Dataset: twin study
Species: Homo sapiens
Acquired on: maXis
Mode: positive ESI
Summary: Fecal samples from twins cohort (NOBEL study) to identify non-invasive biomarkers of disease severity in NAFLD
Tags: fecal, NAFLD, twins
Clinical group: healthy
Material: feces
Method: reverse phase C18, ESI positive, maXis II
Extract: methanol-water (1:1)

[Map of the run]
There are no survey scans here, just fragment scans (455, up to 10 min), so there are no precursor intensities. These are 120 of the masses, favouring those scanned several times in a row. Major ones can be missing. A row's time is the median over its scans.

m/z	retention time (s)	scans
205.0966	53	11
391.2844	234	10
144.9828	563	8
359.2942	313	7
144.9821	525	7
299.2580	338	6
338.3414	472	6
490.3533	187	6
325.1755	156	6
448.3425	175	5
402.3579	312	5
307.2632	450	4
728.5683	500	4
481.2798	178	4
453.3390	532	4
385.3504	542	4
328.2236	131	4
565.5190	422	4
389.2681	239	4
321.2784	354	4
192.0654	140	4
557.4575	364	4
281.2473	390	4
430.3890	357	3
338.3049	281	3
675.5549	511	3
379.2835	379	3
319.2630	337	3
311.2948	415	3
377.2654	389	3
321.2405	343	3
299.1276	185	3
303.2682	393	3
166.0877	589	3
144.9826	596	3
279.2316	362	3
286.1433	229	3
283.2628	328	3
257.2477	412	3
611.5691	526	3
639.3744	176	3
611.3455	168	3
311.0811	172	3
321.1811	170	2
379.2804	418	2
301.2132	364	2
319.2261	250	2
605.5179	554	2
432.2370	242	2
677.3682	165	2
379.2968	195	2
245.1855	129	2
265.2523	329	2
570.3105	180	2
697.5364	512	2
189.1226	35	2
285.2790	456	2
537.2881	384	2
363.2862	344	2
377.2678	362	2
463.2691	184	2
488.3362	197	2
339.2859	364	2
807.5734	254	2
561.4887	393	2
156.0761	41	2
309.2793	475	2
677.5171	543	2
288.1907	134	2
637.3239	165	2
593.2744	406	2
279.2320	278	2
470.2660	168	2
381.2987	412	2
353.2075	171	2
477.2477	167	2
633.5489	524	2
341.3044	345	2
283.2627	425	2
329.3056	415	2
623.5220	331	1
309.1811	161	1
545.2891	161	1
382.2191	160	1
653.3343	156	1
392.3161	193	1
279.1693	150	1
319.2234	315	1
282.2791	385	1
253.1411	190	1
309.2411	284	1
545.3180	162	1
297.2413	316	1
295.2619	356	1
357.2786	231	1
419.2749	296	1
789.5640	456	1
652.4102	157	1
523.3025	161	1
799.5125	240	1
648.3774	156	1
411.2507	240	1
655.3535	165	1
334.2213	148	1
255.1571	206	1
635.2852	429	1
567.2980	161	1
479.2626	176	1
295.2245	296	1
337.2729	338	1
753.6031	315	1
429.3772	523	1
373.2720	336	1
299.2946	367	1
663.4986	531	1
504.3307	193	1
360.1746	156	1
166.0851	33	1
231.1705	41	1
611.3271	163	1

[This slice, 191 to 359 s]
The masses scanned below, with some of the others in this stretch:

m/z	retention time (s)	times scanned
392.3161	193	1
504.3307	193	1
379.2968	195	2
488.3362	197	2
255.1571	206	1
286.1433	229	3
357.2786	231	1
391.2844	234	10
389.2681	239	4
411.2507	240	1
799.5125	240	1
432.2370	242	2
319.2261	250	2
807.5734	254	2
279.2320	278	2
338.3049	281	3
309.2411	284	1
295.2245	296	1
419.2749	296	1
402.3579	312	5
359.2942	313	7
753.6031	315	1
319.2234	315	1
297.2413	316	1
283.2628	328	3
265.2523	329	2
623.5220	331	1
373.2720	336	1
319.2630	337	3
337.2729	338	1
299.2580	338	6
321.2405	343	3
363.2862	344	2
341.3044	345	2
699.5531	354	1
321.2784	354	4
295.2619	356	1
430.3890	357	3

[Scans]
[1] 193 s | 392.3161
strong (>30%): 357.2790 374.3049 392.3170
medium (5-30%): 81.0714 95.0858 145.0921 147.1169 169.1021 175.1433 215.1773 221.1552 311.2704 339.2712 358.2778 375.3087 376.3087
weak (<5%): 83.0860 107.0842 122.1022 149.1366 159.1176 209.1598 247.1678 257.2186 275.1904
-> Formula candidates: C24H42NO3+, score 0.95. The first would be C24H41NO3 as [M+H]+. If C24H42NO3+: assigned ions: 374.3049 C24H40NO2+, 357.2790 C24H37O2+, 311.2704 C23H35+, 247.1678 C16H23O2+, 215.1773 C16H23+, 147.1169 C11H15+, 107.0842 C8H11+, 95.0858 C7H11+, 83.0860 C6H11+. Neutral losses: H2O to 374.3049, H2O + NH3 to 357.2790.

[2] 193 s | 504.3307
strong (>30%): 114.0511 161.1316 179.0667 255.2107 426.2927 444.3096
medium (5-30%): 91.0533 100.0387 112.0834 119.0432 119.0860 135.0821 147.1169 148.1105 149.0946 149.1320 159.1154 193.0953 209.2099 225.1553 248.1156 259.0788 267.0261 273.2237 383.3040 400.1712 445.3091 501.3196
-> Neutral losses: C2H4O2 to 444.3096. Small ions: 161.1316 C12H17+, 159.1154 C12H15+, 149.1320 C11H17+, 147.1169 C11H15+, 119.0860 C9H11+, 100.0387 C4H6NO2+, 91.0533 C7H7+.

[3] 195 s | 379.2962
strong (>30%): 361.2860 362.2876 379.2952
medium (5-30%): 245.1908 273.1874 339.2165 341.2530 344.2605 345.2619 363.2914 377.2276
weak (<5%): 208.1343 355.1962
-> Best ion formula, uncertain: C22H39N2O3+. This scan alone may not settle the call.

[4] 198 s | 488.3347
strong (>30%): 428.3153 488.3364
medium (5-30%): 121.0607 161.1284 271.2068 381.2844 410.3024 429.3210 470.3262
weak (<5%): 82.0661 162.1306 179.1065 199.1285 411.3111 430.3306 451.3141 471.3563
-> Ion C29H46NO5+, likely [M+H]+ of C29H45NO5; structure open. Class: Steroids and steroid derivatives.
Assigned peaks: 179.1065 C11H15O2+ | 381.2844 C22H39NO4+• | 410.3024 C27H40NO2+ loss of C2H6O3 | 428.3153 C27H42NO3+ loss of C2H4O2 | 430.3306 C27H44NO3+ loss of C2H2O2 | 470.3262 C29H44NO4+ loss of H2O | 488.3364 C29H46NO5+ precursor

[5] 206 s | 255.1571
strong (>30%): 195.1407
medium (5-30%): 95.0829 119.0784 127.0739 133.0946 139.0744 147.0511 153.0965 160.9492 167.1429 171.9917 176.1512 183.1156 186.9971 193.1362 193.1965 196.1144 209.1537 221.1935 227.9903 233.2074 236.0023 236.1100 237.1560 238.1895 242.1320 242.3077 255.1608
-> Best ion formula, uncertain: C14H23O4+. This scan alone may not settle the call. Much of the strong signal is not assigned to this ion.

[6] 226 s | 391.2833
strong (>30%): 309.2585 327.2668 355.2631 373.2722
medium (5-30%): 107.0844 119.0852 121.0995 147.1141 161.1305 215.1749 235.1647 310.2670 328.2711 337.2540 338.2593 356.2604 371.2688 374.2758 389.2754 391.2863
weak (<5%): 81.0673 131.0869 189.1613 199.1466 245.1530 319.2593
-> Ion formula C24H39O4+; adduct and structure open. Class: Steroids and steroid derivatives. This scan alone may not settle the call.
Assigned peaks: 107.0844 C8H11+ | 119.0852 C9H11+ | 121.0995 C9H13+ | 199.1466 C15H19+ | 245.1530 C16H21O2+ | 327.2668 C23H35O+ loss of CH2O2 + H2O | 355.2631 C24H35O2+ loss of 2 H2O | 373.2722 C24H37O3+ loss of H2O | 391.2863 C24H39O4+ precursor
Chance of each structure for C24H38O4 [M+H]+: 12-Ketolithocholic acid, CC(CCC(=O)O)C1CCC2C3CCC4CC(O)CCC4(C)C3CC(=O)C12C: 0.07 | 3beta-Hydroxy-11-oxo-5beta-cholan-24-oic Acid, CC(CCC(=O)O)C1CCC2C3CCC4CC(O)CCC4(C)C3C(=O)CC12C: 0.05 | not listed: 0.88

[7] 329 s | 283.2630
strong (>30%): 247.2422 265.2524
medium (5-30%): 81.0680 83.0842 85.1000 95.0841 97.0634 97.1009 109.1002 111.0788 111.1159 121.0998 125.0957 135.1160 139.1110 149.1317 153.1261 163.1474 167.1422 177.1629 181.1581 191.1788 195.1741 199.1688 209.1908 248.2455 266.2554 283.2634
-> Ion formula C18H35O2+; adduct and structure open.
Assigned peaks: 83.0842 C6H11+ | 85.1000 C6H13+ | 95.0841 C7H11+ | 97.0634 C6H9O+ | 97.1009 C7H13+ | 109.1002 C8H13+ | 111.0788 C7H11O+ | 111.1159 C8H15+ | 121.0998 C9H13+ | 125.0957 C8H13O+ | 135.1160 C10H15+ | 139.1110 C9H15O+ | 149.1317 C11H17+ | 153.1261 C10H17O+ | 167.1422 C11H19O+ | 181.1581 C12H21O+ | 195.1741 C13H23O+ loss of C5H12O | 199.1688 C12H23O2+ loss of C6H12 | 247.2422 C18H31+ loss of 2 H2O | 265.2524 C18H33O+ loss of H2O | 283.2634 C18H35O2+ precursor

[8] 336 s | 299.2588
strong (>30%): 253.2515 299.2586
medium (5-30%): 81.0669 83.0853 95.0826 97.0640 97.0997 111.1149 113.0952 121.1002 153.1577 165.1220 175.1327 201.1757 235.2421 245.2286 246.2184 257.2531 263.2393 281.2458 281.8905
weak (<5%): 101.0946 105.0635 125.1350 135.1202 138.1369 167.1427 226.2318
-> Ion formula C18H35O3+; adduct and structure open.
Assigned peaks: 83.0853 C6H11+ | 97.0640 C6H9O+ | 97.0997 C7H13+ | 101.0946 C6H13O+ | 113.0952 C7H13O+ | 121.1002 C9H13+ | 167.1427 C11H19O+ | 175.1327 C9H19O3+ | 235.2421 C17H31+ loss of CH2O2 + H2O | 253.2515 C17H33O+ loss of CH2O2 | 281.2458 C18H33O2+ loss of H2O | 299.2586 C18H35O3+ precursor

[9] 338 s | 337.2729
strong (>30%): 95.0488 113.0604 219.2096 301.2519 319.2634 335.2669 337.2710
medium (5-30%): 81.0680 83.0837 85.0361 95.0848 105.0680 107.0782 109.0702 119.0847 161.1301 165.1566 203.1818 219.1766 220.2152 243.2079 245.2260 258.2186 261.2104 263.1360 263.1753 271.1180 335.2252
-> Best ion formula, uncertain: C21H37O3+. This scan alone may not settle the call.

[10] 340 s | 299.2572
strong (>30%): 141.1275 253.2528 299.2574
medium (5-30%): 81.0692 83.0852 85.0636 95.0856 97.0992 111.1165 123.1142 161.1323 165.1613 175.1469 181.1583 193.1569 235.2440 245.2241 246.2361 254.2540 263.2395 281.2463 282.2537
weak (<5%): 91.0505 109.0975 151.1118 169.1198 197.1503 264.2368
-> Ion formula C18H35O3+; adduct and structure open.
Assigned peaks: 81.0692 C6H9+ | 83.0852 C6H11+ | 85.0636 C5H9O+ | 95.0856 C7H11+ | 111.1165 C8H15+ | 141.1275 C9H17O+ | 151.1118 C10H15O+ | 161.1323 C12H17+ | 181.1583 C12H21O+ | 245.2241 C18H29+ loss of 3 H2O | 253.2528 C17H33O+ loss of CH2O2 | 281.2463 C18H33O2+ loss of H2O | 299.2574 C18H35O3+ precursor

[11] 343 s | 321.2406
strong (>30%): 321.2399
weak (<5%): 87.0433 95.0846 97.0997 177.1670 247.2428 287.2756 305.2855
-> Best ion formula, uncertain: C18H34NaO3+. This scan alone may not settle the call.

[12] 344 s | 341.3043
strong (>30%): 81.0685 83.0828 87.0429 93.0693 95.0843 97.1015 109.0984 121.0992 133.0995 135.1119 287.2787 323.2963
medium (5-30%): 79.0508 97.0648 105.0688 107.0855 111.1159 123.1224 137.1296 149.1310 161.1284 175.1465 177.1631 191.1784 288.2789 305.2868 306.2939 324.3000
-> Ion formula C21H41O3+; adduct and structure open.

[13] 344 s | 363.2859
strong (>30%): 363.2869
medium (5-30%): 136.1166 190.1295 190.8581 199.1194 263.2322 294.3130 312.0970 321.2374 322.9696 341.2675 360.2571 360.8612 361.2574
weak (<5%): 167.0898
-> Ion formula C21H40NaO3+; adduct and structure open. Another ion of the same compound would help confirm this.

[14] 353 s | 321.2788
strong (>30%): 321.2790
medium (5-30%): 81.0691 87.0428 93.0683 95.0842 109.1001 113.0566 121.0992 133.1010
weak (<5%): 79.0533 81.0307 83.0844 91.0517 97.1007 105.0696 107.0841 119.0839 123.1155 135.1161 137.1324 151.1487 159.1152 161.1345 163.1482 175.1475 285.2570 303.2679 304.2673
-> Ion formula C21H37O2+; adduct and structure open.
Assigned peaks: 79.0533 C6H7+ | 81.0691 C6H9+ | 83.0844 C6H11+ | 87.0428 C4H7O2+ | 95.0842 C7H11+ | 97.1007 C7H13+ | 105.0696 C8H9+ | 107.0841 C8H11+ | 109.1001 C8H13+ | 119.0839 C9H11+ | 123.1155 C9H15+ | 133.1010 C10H13+ | 135.1161 C10H15+ | 137.1324 C10H17+ | 159.1152 C12H15+ | 163.1482 C12H19+ | 175.1475 C13H19+ | 285.2570 C21H33+ loss of 2 H2O | 303.2679 C21H35O+ loss of H2O | 321.2790 C21H37O2+ precursor

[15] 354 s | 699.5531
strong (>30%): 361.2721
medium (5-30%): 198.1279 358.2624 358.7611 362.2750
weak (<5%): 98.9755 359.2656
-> Best ion formula, uncertain: C42H76NaO6+.
Assigned peaks: 361.2721 C23H37O3+

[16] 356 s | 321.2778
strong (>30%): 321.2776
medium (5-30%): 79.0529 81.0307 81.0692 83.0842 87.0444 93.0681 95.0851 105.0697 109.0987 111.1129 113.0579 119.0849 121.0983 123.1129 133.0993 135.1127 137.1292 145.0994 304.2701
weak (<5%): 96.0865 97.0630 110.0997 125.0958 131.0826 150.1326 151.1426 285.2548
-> Best ion formula, uncertain: C21H37O2+.

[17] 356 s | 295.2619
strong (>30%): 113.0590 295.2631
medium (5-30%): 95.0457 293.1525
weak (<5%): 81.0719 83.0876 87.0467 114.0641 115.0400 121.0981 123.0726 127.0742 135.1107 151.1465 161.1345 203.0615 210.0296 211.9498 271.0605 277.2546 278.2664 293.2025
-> Ion formula C19H35O2+; adduct and structure open. This scan alone may not settle the call.
Assigned peaks: 113.0590 C6H9O2+ | 127.0742 C7H11O2+ | 151.1465 C11H19+ | 295.2631 C19H35O2+ precursor

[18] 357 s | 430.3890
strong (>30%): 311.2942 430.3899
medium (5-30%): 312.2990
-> [M]+ of C25H52NO4; a weak lead is bis(2-hydroxyethyl)-methyl-(2-octadecanoyloxyethyl)azanium, CCCCCCCCCCCCCCCCCC(=O)OCC[N+](C)(CCO)CCO or something close to it.
Assigned peaks: 311.2942 C20H39O2+ | 430.3899 C25H52NO4+ precursor

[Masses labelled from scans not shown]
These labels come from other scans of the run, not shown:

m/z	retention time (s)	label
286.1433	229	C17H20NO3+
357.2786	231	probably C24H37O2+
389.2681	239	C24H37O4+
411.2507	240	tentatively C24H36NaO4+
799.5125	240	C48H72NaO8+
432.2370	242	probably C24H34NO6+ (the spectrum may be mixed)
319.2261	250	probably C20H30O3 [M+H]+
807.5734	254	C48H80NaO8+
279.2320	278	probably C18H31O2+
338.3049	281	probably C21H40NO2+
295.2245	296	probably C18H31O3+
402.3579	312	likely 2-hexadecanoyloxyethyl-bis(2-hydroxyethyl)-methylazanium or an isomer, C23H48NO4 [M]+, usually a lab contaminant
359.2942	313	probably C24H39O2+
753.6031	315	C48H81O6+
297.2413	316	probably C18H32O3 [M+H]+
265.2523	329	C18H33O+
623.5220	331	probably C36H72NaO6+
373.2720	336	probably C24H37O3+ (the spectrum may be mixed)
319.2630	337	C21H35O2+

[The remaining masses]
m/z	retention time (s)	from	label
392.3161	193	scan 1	unknown
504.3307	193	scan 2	unknown
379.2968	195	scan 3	tentatively C22H39N2O3+
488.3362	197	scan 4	probably C29H45NO5 [M+H]+
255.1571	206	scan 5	tentatively C14H23O4+ (the spectrum may be mixed)
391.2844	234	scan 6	probably C24H39O4+
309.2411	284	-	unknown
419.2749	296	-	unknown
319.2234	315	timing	probably [M+Na]+ of the molecule that gives 297.2413 (C18H32O3)
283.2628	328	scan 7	C18H35O2+
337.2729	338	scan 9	tentatively C21H37O3+
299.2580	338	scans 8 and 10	C18H35O3+
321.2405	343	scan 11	tentatively C18H34NaO3+
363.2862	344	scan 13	probably C21H40NaO3+
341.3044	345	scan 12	probably C21H41O3+
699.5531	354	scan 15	tentatively C42H76NaO6+
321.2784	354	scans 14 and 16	C21H37O2+
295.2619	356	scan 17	probably C19H35O2+
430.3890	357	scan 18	tentatively bis(2-hydroxyethyl)-methyl-(2-octadecanoyloxyethyl)azanium or an isomer, C25H52NO4 [M]+, usually a lab contaminant

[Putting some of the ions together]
- At 316 s, 2 masses probably come from one molecule, C18H32O3: 297.2413 [M+H]+ and 319.2234 [M+Na]+.